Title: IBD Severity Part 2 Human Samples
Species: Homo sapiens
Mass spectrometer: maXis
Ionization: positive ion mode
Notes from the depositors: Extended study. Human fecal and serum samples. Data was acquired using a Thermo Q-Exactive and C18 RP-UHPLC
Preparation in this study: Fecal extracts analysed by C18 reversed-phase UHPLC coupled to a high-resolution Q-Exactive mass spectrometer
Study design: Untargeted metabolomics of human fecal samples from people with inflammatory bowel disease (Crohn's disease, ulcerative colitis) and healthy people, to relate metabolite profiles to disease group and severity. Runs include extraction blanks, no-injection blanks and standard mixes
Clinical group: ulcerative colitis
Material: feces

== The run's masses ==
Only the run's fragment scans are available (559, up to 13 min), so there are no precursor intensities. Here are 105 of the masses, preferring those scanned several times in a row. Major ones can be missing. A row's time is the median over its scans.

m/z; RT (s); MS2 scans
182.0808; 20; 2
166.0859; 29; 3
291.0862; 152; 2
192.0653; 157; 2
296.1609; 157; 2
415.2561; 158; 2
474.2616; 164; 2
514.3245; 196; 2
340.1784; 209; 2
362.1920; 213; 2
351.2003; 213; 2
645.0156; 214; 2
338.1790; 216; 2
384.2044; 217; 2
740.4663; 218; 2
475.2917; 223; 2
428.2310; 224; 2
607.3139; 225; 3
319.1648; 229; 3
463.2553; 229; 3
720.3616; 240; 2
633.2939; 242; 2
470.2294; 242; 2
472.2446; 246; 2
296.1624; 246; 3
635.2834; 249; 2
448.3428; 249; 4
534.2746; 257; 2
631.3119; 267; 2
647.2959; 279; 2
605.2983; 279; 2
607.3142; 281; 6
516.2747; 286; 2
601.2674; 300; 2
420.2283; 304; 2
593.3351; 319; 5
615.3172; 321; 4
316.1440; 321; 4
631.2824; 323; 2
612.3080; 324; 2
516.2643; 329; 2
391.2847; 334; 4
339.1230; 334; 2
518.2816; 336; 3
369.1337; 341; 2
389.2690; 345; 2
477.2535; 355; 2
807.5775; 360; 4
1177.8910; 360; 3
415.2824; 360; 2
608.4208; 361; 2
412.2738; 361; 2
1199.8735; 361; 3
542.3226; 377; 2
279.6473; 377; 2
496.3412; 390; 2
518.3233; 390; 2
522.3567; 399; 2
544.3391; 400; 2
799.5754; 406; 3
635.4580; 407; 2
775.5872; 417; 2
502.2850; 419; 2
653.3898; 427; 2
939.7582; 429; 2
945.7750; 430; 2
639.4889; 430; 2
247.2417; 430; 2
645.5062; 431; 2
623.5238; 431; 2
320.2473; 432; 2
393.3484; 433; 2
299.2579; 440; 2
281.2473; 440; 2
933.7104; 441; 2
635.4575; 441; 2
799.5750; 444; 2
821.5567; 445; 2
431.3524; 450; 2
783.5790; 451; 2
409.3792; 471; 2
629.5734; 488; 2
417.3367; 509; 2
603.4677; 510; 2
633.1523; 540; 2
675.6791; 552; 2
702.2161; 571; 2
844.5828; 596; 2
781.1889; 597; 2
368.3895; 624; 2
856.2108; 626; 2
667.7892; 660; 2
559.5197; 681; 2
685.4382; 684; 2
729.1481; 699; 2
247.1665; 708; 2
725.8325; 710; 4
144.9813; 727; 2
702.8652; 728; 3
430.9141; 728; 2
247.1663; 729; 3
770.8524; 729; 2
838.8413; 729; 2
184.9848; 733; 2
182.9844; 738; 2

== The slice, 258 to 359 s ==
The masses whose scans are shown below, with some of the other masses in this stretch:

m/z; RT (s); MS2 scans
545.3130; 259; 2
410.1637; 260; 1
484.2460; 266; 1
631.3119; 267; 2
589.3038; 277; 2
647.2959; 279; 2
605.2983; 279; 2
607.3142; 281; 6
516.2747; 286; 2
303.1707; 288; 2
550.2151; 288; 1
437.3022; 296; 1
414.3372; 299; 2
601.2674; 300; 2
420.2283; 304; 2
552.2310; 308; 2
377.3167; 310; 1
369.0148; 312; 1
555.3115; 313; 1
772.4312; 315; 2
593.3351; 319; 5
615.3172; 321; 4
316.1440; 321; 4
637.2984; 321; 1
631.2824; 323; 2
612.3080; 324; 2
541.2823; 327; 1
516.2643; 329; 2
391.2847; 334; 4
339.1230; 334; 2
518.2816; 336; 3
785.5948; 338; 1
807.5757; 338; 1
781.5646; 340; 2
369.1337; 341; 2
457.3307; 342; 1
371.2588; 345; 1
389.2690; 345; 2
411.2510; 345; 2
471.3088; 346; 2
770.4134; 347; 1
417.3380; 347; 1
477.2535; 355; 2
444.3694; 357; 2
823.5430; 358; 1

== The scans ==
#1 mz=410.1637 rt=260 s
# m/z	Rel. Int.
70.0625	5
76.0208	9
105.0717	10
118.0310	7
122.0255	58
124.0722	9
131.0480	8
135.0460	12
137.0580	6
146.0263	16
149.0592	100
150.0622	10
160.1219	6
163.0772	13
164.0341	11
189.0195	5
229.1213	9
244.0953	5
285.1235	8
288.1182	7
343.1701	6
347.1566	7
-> Ion C20H28NO6S+, likely [M+H]+ of C20H27NO6S; structure open. Estimated probability 0.88.
Peak assignments: 288.1182 C16H18NO4+ | 244.0953 C14H14NO3+ | 229.1213 C15H17O2+ | 189.0195 C7H9O4S+ | 163.0772 C7H15O2S+ | 149.0592 C9H9O2+ | 146.0263 C5H8NO2S+ | 137.0580 C8H9O2+ | 135.0460 C5H11O2S+ | 131.0480 C9H7O+ | 122.0255 C3H8NO2S+ | 118.0310 C4H8NOS+ | 105.0717 C5H13S+ | 76.0208 C2H6NS+

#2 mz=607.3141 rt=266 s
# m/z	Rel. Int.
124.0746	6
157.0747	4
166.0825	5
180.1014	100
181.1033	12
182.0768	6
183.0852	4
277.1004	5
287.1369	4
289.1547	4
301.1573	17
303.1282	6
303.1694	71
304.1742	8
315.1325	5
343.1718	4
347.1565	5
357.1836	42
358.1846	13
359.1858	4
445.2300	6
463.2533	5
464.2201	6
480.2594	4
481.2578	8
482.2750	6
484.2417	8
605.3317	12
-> Ion C33H43N4O7+, likely [M+H]+ of C33H42N4O7; structure open. Estimated probability 0.82. Likely class: Tetrapyrroles and derivatives. A better scan would help confirm this.
Peak assignments: 482.2750 C31H36N3O2+ | 464.2201 C31H30NO3+ | 357.1836 C25H25O2+ | 347.1565 C18H23N2O5+ | 315.1325 C17H19N2O4+ | 303.1282 C11H19N4O6+ | 301.1573 C22H21O+ | 287.1369 C16H19N2O3+ | 180.1014 C10H14NO2+ | 124.0746 C7H10NO+

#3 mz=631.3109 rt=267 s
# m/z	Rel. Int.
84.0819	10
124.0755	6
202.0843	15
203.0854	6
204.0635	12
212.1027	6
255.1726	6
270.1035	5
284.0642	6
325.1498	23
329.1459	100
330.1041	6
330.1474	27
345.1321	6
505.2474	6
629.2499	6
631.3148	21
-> Tentative composition C33H44N4NaO7+. Estimated probability 0.51.
Possible structures for C33H44N4O7 [M+Na]+ (probability): CCC1=C(C)C(Cc2[nH]c(Cc3[nH]c(CC4NC(=O)C(C)=C4CCO)c(C)c3CCC(=O)O)c(CCC(=O)O)c2C)NC1=O, p=25% | not listed, p=75%
Peak assignments: 505.2474 C29H38NaO6+ | 270.1035 C9H17N3NaO5+ | 255.1726 C18H23O+ | 204.0635 C11H10NO3+ | 202.0843 C12H12NO2+ | 124.0755 C7H10NO+

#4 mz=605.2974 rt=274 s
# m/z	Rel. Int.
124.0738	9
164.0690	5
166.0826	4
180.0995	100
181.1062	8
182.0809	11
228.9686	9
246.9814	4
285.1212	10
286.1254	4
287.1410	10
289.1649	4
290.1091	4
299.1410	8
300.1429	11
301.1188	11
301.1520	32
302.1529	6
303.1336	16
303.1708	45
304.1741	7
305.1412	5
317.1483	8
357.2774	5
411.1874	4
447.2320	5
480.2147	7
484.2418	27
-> Tentative composition C33H41N4O7+. Estimated probability 0.84. Likely class: Tetrapyrroles and derivatives.
Peak assignments: 480.2147 C31H30NO4+ | 411.1874 C23H27N2O5+ | 305.1412 C11H21N4O6+ | 303.1708 C22H23O+ | 301.1520 C17H21N2O3+ | 301.1188 C21H17O2+ | 300.1429 C14H22NO6+ | 299.1410 C22H19O+ | 290.1091 C14H16N3O4+ | 287.1410 C21H19O+ | 285.1212 C16H17N2O3+ | 182.0809 C9H12NO3+ | 180.0995 C10H14NO2+ | 164.0690 C9H10NO2+ | 124.0738 C7H10NO+

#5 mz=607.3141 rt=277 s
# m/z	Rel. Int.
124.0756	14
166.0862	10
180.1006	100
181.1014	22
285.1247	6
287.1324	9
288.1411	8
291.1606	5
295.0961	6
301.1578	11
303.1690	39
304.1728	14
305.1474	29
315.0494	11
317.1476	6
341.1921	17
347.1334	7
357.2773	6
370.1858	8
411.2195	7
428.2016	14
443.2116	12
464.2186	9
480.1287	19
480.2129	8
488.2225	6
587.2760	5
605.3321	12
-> Tentative composition C33H43N4O7+. Estimated probability 0.61. Likely class: Tetrapyrroles and derivatives.
Peak assignments: 480.2129 C31H30NO4+ | 464.2186 C31H30NO3+ | 443.2116 C24H31N2O6+ | 428.2016 C24H30NO6+ | 411.2195 C19H31N4O6+ | 357.2773 C24H37O2+ | 317.1476 C17H21N2O4+ | 305.1474 C16H21N2O4+ | 303.1690 C17H23N2O3+ | 301.1578 C22H21O+ | 288.1411 C13H22NO6+ | 287.1324 C11H19N4O5+ | 285.1247 C21H17O+ | 180.1006 C10H14NO2+ | 124.0756 C7H10NO+

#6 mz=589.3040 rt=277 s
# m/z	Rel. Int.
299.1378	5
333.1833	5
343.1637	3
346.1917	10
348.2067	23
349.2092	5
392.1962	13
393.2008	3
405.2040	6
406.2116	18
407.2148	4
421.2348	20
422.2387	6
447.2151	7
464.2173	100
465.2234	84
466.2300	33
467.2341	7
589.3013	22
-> Ion C33H41N4O6+, likely [M+H]+ of C33H40N4O6; structure open. Estimated probability 0.87. Likely class: Tetrapyrroles and derivatives.
Possible structures for C33H40N4O6 [M+H]+ (probability): CC=C1C(=CC2=NC(=Cc3[nH]c(CC4NC(=O)C(CC)=C4C)c(C)c3CCC(=O)O)C(CCC(=O)O)=C2C)NC(=O)C1C (in silico), p=13% | not listed, p=87%
Peak assignments: 589.3013 precursor | 465.2234 C28H33O6+ | 405.2040 C26H29O4+ | 348.2067 C24H28O2+• | 346.1917 C15H28N3O6+ | 333.1833 C23H25O2+ | 299.1378 C17H19N2O3+

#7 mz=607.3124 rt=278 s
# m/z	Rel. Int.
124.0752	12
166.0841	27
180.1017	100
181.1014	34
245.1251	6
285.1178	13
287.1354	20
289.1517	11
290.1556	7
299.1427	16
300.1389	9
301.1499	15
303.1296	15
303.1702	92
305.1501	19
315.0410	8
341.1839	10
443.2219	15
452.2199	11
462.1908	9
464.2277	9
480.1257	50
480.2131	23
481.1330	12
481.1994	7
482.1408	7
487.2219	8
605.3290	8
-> Tentative composition C33H43N4O7+. Estimated probability 0.52. Likely class: Tetrapyrroles and derivatives.
Possible structures for C33H42N4O7 [M+H]+ (probability): CCC1=C(C)C(Cc2[nH]c(CC34NC(C=C5NC(=O)C(C)C5CC)=C(C)C3(CCC(=O)O)O4)c(CCC(=O)O)c2C)=NC1=O, p=15% | C=CC1=C(C)C(Cc2[nH]c(Cc3[nH]c(C=C4NC(=O)C(C)C4CC)c(C)c3CC(O)C(=O)O)c(CCC(=O)O)c2C)NC1=O, p=3% | not listed, p=82%
Peak assignments: 481.1994 C31H29O5+ | 480.2131 C31H30NO4+ | 464.2277 C30H30N3O2+ | 452.2199 C30H30NO3+ | 341.1839 C20H25N2O3+ | 305.1501 C21H21O2+ | 303.1296 C16H19N2O4+ | 299.1427 C13H21N3O5+• | 289.1517 C16H21N2O3+ | 287.1354 C16H19N2O3+ | 285.1178 C11H17N4O5+ | 245.1251 C14H17N2O2+ | 180.1017 C10H14NO2+ | 166.0841 C9H12NO2+ | 124.0752 C7H10NO+

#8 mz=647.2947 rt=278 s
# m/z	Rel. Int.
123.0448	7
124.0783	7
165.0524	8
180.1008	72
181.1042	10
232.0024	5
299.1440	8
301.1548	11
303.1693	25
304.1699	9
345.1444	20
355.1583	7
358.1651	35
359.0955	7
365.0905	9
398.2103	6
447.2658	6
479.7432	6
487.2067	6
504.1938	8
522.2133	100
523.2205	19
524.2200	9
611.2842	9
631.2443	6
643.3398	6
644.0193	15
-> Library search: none. Ranked ion formulas (unconfirmed): C34H44N2NaO9+, score 0.09.

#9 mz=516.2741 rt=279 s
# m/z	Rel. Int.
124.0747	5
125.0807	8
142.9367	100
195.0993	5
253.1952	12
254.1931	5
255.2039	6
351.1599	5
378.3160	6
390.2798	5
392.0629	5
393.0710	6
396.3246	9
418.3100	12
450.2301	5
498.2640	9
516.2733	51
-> Tentative composition C27H43NNaO5S+. A better scan would help confirm this. Much of the strong signal is not assigned to this ion.

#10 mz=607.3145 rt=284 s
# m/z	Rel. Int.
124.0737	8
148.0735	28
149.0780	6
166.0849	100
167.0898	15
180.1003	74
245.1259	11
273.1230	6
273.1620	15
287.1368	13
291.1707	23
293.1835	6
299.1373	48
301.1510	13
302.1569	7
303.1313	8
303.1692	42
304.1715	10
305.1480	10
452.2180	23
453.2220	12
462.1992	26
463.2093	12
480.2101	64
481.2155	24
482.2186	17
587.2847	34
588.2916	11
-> Ion C33H43N4O7+, likely [M+H]+ of C33H42N4O7; structure open. Estimated probability 0.81. Likely class: Tetrapyrroles and derivatives. A better scan would help confirm this.
Peak assignments: 588.2916 C33H40N4O6+• | 482.2186 C30H30N2O4+• | 463.2093 C28H31O6+ | 453.2220 C27H33O6+ | 452.2180 C30H30NO3+ | 305.1480 C16H21N2O4+ | 303.1313 C16H19N2O4+ | 302.1569 C14H24NO6+ | 301.1510 C17H21N2O3+ | 299.1373 C17H19N2O3+ | 293.1835 C16H25N2O3+ | 291.1707 C21H23O+ | 287.1368 C16H19N2O3+ | 273.1620 C21H21+ | 245.1259 C14H17N2O2+ | 180.1003 C10H14NO2+ | 166.0849 C9H12NO2+ | 148.0735 C9H10NO+ | 124.0737 C7H10NO+

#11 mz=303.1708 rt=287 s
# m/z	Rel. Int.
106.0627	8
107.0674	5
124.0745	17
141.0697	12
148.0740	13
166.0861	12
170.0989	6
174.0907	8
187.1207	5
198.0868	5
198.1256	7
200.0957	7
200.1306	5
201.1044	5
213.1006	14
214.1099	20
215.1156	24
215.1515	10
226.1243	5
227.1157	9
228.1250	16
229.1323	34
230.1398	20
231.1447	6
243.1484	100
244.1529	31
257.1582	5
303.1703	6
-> Tentatively CCC1=C(C)C(=O)NC1=Cc1[nH]c(C)c(CCC(=O)O)c1C or a related isomer (C17H22N2O3, [M+H]+). Estimated probability 0.51. Likely class: Tetrapyrroles and derivatives.
Possible structures for C17H22N2O3 [M+H]+ (probability): CCC1=C(C)C(=O)NC1=Cc1[nH]c(C)c(CCC(=O)O)c1C, p=20% | CCC1=C(CC)C(=Cc2[nH]cc(CCC(=O)O)c2C)NC1=O, p=4% | CCC1=C(C)C(=O)NC1=Cc1cc(C)c(CCCC(=O)O)[nH]1, p=3% | not listed, p=73%
Peak assignments: 303.1703 precursor | 243.1484 C15H19N2O+ | 230.1398 C14H18N2O+• | 229.1323 C14H17N2O+ | 228.1250 C14H16N2O+• | 227.1157 C14H15N2O+ | 215.1515 C14H19N2+ | 215.1156 C13H15N2O+ | 213.1006 C13H13N2O+ | 198.1256 C14H16N+ | 187.1207 C12H15N2+ | 174.0907 C11H12NO+ | 148.0740 C9H10NO+ | 141.0697 C11H9+ | 124.0745 C7H10NO+

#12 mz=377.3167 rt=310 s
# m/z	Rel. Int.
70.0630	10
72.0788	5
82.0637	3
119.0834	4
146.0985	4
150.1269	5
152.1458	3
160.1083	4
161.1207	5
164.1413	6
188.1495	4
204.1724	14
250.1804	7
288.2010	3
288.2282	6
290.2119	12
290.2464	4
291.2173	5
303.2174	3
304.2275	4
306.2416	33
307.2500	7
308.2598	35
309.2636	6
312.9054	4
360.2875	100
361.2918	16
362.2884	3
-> Ion C23H41N2O2+, likely [M+H]+ of C23H40N2O2; structure open. Estimated probability 0.80.
Peak assignments: 360.2875 C23H38NO2+ | 306.2416 C19H32NO2+ | 288.2282 C19H30NO+ | 204.1724 C14H22N+ | 164.1413 C11H18N+ | 150.1269 C10H16N+

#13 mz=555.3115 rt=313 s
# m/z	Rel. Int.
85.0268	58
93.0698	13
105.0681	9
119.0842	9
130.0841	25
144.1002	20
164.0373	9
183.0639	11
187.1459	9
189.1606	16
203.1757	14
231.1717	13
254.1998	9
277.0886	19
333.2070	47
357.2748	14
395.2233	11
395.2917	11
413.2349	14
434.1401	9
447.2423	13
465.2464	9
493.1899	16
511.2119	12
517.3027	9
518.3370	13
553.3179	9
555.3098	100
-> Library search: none. Formula: undetermined. By mass alone: 119.0842 C9H11+, 93.0698 C7H9+.

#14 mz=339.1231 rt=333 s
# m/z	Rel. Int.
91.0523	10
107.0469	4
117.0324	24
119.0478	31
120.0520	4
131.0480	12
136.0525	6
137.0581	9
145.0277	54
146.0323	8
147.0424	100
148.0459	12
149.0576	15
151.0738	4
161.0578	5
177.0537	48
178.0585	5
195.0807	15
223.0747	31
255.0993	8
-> C20H18O5, seen as [M+H]+. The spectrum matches Demethoxycurcumin, COc1cc(C=CC(=O)CC(=O)C=Cc2ccc(O)cc2)ccc1O (MSI level 2). Belongs to Phenylpropanoids and polyketides / Diarylheptanoids.
Peak assignments: 255.0993 C16H15O3+ | 223.0747 C15H11O2+ | 177.0537 C10H9O3+ feruloyl acylium | 161.0578 C10H9O2+ | 151.0738 C9H11O2+ | 149.0576 C9H9O2+ | 147.0424 C9H7O2+ coumaroyl acylium | 145.0277 C9H5O2+ | 137.0581 C8H9O2+ | 131.0480 C9H7O+ | 119.0478 C8H7O+ | 117.0324 C8H5O+

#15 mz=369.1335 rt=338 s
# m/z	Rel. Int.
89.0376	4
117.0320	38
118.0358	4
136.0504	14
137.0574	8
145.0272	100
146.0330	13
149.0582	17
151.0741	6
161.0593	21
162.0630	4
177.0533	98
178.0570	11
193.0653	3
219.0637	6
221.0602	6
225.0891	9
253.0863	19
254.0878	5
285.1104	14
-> Level 2: curcumin | C21H20O6 | [M+H]+ | Oc1ccc(C=CC(=O)CC(=O)C=Cc2ccc(O)c(OC)c2)cc1OC Alternative with the same formula: COc1ccc(C=CC(=O)CC(=O)C=Cc2cccc(O)c2OC)cc1O. (Phenylpropanoids and polyketides / Diarylheptanoids).
Peak assignments: 285.1104 C17H17O4+ | 225.0891 C15H13O2+ | 219.0637 C12H11O4+ | 177.0533 C10H9O3+ | 161.0593 C10H9O2+ | 151.0741 C9H11O2+ | 149.0582 C9H9O2+ | 145.0272 C9H5O2+ | 137.0574 C8H9O2+ | 136.0504 C8H8O2+• | 117.0320 C8H5O+ | 89.0376 C7H5+

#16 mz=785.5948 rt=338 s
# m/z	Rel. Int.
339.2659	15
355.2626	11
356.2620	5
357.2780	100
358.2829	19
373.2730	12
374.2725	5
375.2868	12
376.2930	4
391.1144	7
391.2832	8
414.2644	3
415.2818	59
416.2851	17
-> The ion is C48H81O8+. Estimated probability 1.00. Likely class: Steroids and steroid derivatives.
Peak assignments: 415.2818 C26H39O4+ | 391.2832 C24H39O4+ | 375.2868 C24H39O3+ | 373.2730 C24H37O3+ | 357.2780 C24H37O2+ | 355.2626 C24H35O2+ | 339.2659 C24H35O+

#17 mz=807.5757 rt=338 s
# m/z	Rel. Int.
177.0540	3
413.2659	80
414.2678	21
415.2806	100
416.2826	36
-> The ion is C48H80NaO8+. Estimated probability 1.00. Likely class: Steroids and steroid derivatives.
Peak assignments: 413.2659 C26H37O4+

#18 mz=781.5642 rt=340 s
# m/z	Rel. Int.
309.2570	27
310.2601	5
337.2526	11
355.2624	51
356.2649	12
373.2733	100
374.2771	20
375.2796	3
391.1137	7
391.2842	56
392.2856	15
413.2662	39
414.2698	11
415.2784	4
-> The ion is C48H77O8+. Estimated probability 0.93. Likely class: Steroids and steroid derivatives.
Peak assignments: 415.2784 C26H39O4+ | 413.2662 C26H37O4+ | 373.2733 C24H37O3+ | 355.2624 C24H35O2+ | 309.2570 C23H33+

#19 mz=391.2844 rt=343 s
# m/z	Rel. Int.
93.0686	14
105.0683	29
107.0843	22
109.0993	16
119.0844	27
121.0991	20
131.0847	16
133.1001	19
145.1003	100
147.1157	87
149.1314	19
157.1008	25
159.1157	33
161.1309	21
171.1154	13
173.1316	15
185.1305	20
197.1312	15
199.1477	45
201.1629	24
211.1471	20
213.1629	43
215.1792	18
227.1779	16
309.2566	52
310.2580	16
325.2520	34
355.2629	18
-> C24H38O4, [M+H]+: 12-Ketolithocholic acid or an isomer (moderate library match). CC(CCC(=O)O)C1CCC2C3CCC4CC(O)CCC4(C)C3CC(=O)C12C. Belongs to Lipids and lipid-like molecules / Steroids and steroid derivatives.
Peak assignments: 309.2566 C23H33+ | 227.1779 C17H23+ | 213.1629 C16H21+ | 201.1629 C15H21+ | 199.1477 C15H19+ | 185.1305 C14H17+ | 173.1316 C13H17+ | 171.1154 C13H15+ | 161.1309 C12H17+ | 159.1157 C12H15+ | 157.1008 C12H13+ | 149.1314 C11H17+ | 147.1157 C11H15+ | 145.1003 C11H13+ | 133.1001 C10H13+ | 131.0847 C10H11+ | 121.0991 C9H13+ | 119.0844 C9H11+ | 109.0993 C8H13+ | 107.0843 C8H11+ | 105.0683 C8H9+ | 93.0686 C7H9+

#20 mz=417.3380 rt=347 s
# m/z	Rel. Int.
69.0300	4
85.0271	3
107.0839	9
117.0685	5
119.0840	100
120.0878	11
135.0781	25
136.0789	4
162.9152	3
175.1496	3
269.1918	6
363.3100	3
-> The ion is C27H45O3+. Estimated probability 1.00.
Possible structures for C27H44O3 [M+H]+ (probability): Secalciferol, C=C1CCC(O)CC1=CC=C1CCCC2(C)C1CCC2C(C)CCC(O)C(C)(C)O, p=36% | Tigogenin, CC1CCC2(OC1)OC1CC3C4CCC5CC(O)CCC5(C)C4CCC3(C)C1C2C, p=15% | CC1=C(CCC(C)CO)OC2CC3C4CCC5CC(O)CCC5(C)C4CCC3(C)C12, p=15% | CC1COC(C2OC3CC4C5CCC6CC(O)CCC6(C)C5CCC4(C)C3C2C)C1, p=5% | not listed, p=29%
Peak assignments: 135.0781 C9H11O+ | 119.0840 C9H11+ | 117.0685 C9H9+ | 107.0839 C8H11+

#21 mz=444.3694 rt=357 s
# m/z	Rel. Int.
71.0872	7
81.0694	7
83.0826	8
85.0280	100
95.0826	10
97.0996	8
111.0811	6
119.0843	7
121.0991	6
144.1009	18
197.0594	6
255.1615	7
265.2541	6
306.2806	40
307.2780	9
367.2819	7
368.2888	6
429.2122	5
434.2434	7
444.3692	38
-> [M+H]+ of CAR 18:0;O, C25H49NO5 (rule-based lipid annotation).
Peak assignments: 444.3692 precursor | 367.2819 C22H39O4+ | 144.1009 C7H14NO2+ | 121.0991 C9H13+ | 119.0843 C9H11+ | 97.0996 C7H13+ | 85.0280 C4H5O2+ | 81.0694 C6H9+

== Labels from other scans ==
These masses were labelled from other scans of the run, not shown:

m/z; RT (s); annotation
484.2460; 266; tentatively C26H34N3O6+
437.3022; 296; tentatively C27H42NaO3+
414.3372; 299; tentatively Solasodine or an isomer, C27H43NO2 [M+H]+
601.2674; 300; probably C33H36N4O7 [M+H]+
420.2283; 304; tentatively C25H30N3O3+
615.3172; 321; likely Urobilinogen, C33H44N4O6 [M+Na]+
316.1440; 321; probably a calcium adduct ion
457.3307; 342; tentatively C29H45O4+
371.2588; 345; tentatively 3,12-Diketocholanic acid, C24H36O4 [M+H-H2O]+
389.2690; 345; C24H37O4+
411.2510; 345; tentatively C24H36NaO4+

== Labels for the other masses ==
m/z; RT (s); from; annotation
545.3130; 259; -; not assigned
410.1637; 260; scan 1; probably C20H27NO6S [M+H]+
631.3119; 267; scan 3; tentatively C33H44N4NaO7+
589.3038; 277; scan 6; probably C33H40N4O6 [M+H]+
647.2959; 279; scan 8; not assigned
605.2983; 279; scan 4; tentatively C33H41N4O7+
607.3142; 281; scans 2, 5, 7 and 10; probably C33H42N4O7 [M+H]+
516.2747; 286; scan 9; tentatively C27H43NNaO5S+ (the spectrum may be mixed)
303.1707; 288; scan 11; tentatively CCC1=C(C)C(=O)NC1=Cc1[nH]c(C)c(CCC(=O)O)c1C or an isomer, C17H22N2O3 [M+H]+
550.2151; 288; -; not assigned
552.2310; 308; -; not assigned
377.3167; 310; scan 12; probably C23H40N2O2 [M+H]+
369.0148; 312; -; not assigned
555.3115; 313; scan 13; not assigned
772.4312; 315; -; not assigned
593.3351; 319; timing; probably [M+H]+ of the molecule that gives 615.3172 (likely Urobilinogen)
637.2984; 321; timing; probably [M+2Na-H]+ of the molecule that gives 615.3172 (likely Urobilinogen)
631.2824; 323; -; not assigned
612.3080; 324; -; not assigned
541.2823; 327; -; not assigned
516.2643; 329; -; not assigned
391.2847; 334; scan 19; tentatively 12-Ketolithocholic acid or an isomer, C24H38O4 [M+H]+
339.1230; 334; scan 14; putatively Demethoxycurcumin, C20H18O5 [M+H]+
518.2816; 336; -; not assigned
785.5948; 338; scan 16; C48H81O8+
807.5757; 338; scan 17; C48H80NaO8+
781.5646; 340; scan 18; C48H77O8+
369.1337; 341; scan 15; putatively curcumin or an isomer, C21H20O6 [M+H]+
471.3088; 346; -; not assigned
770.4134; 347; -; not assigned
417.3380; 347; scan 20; C27H45O3+
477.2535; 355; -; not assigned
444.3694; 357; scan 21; CAR 18:0;O, C25H49NO5 [M+H]+
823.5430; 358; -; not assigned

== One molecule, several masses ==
- At 321 s, 3 masses probably come from one molecule, likely Urobilinogen (C33H44N4O6): 615.3172 [M+Na]+, 593.3351 [M+H]+ and 637.2984 [M+2Na-H]+.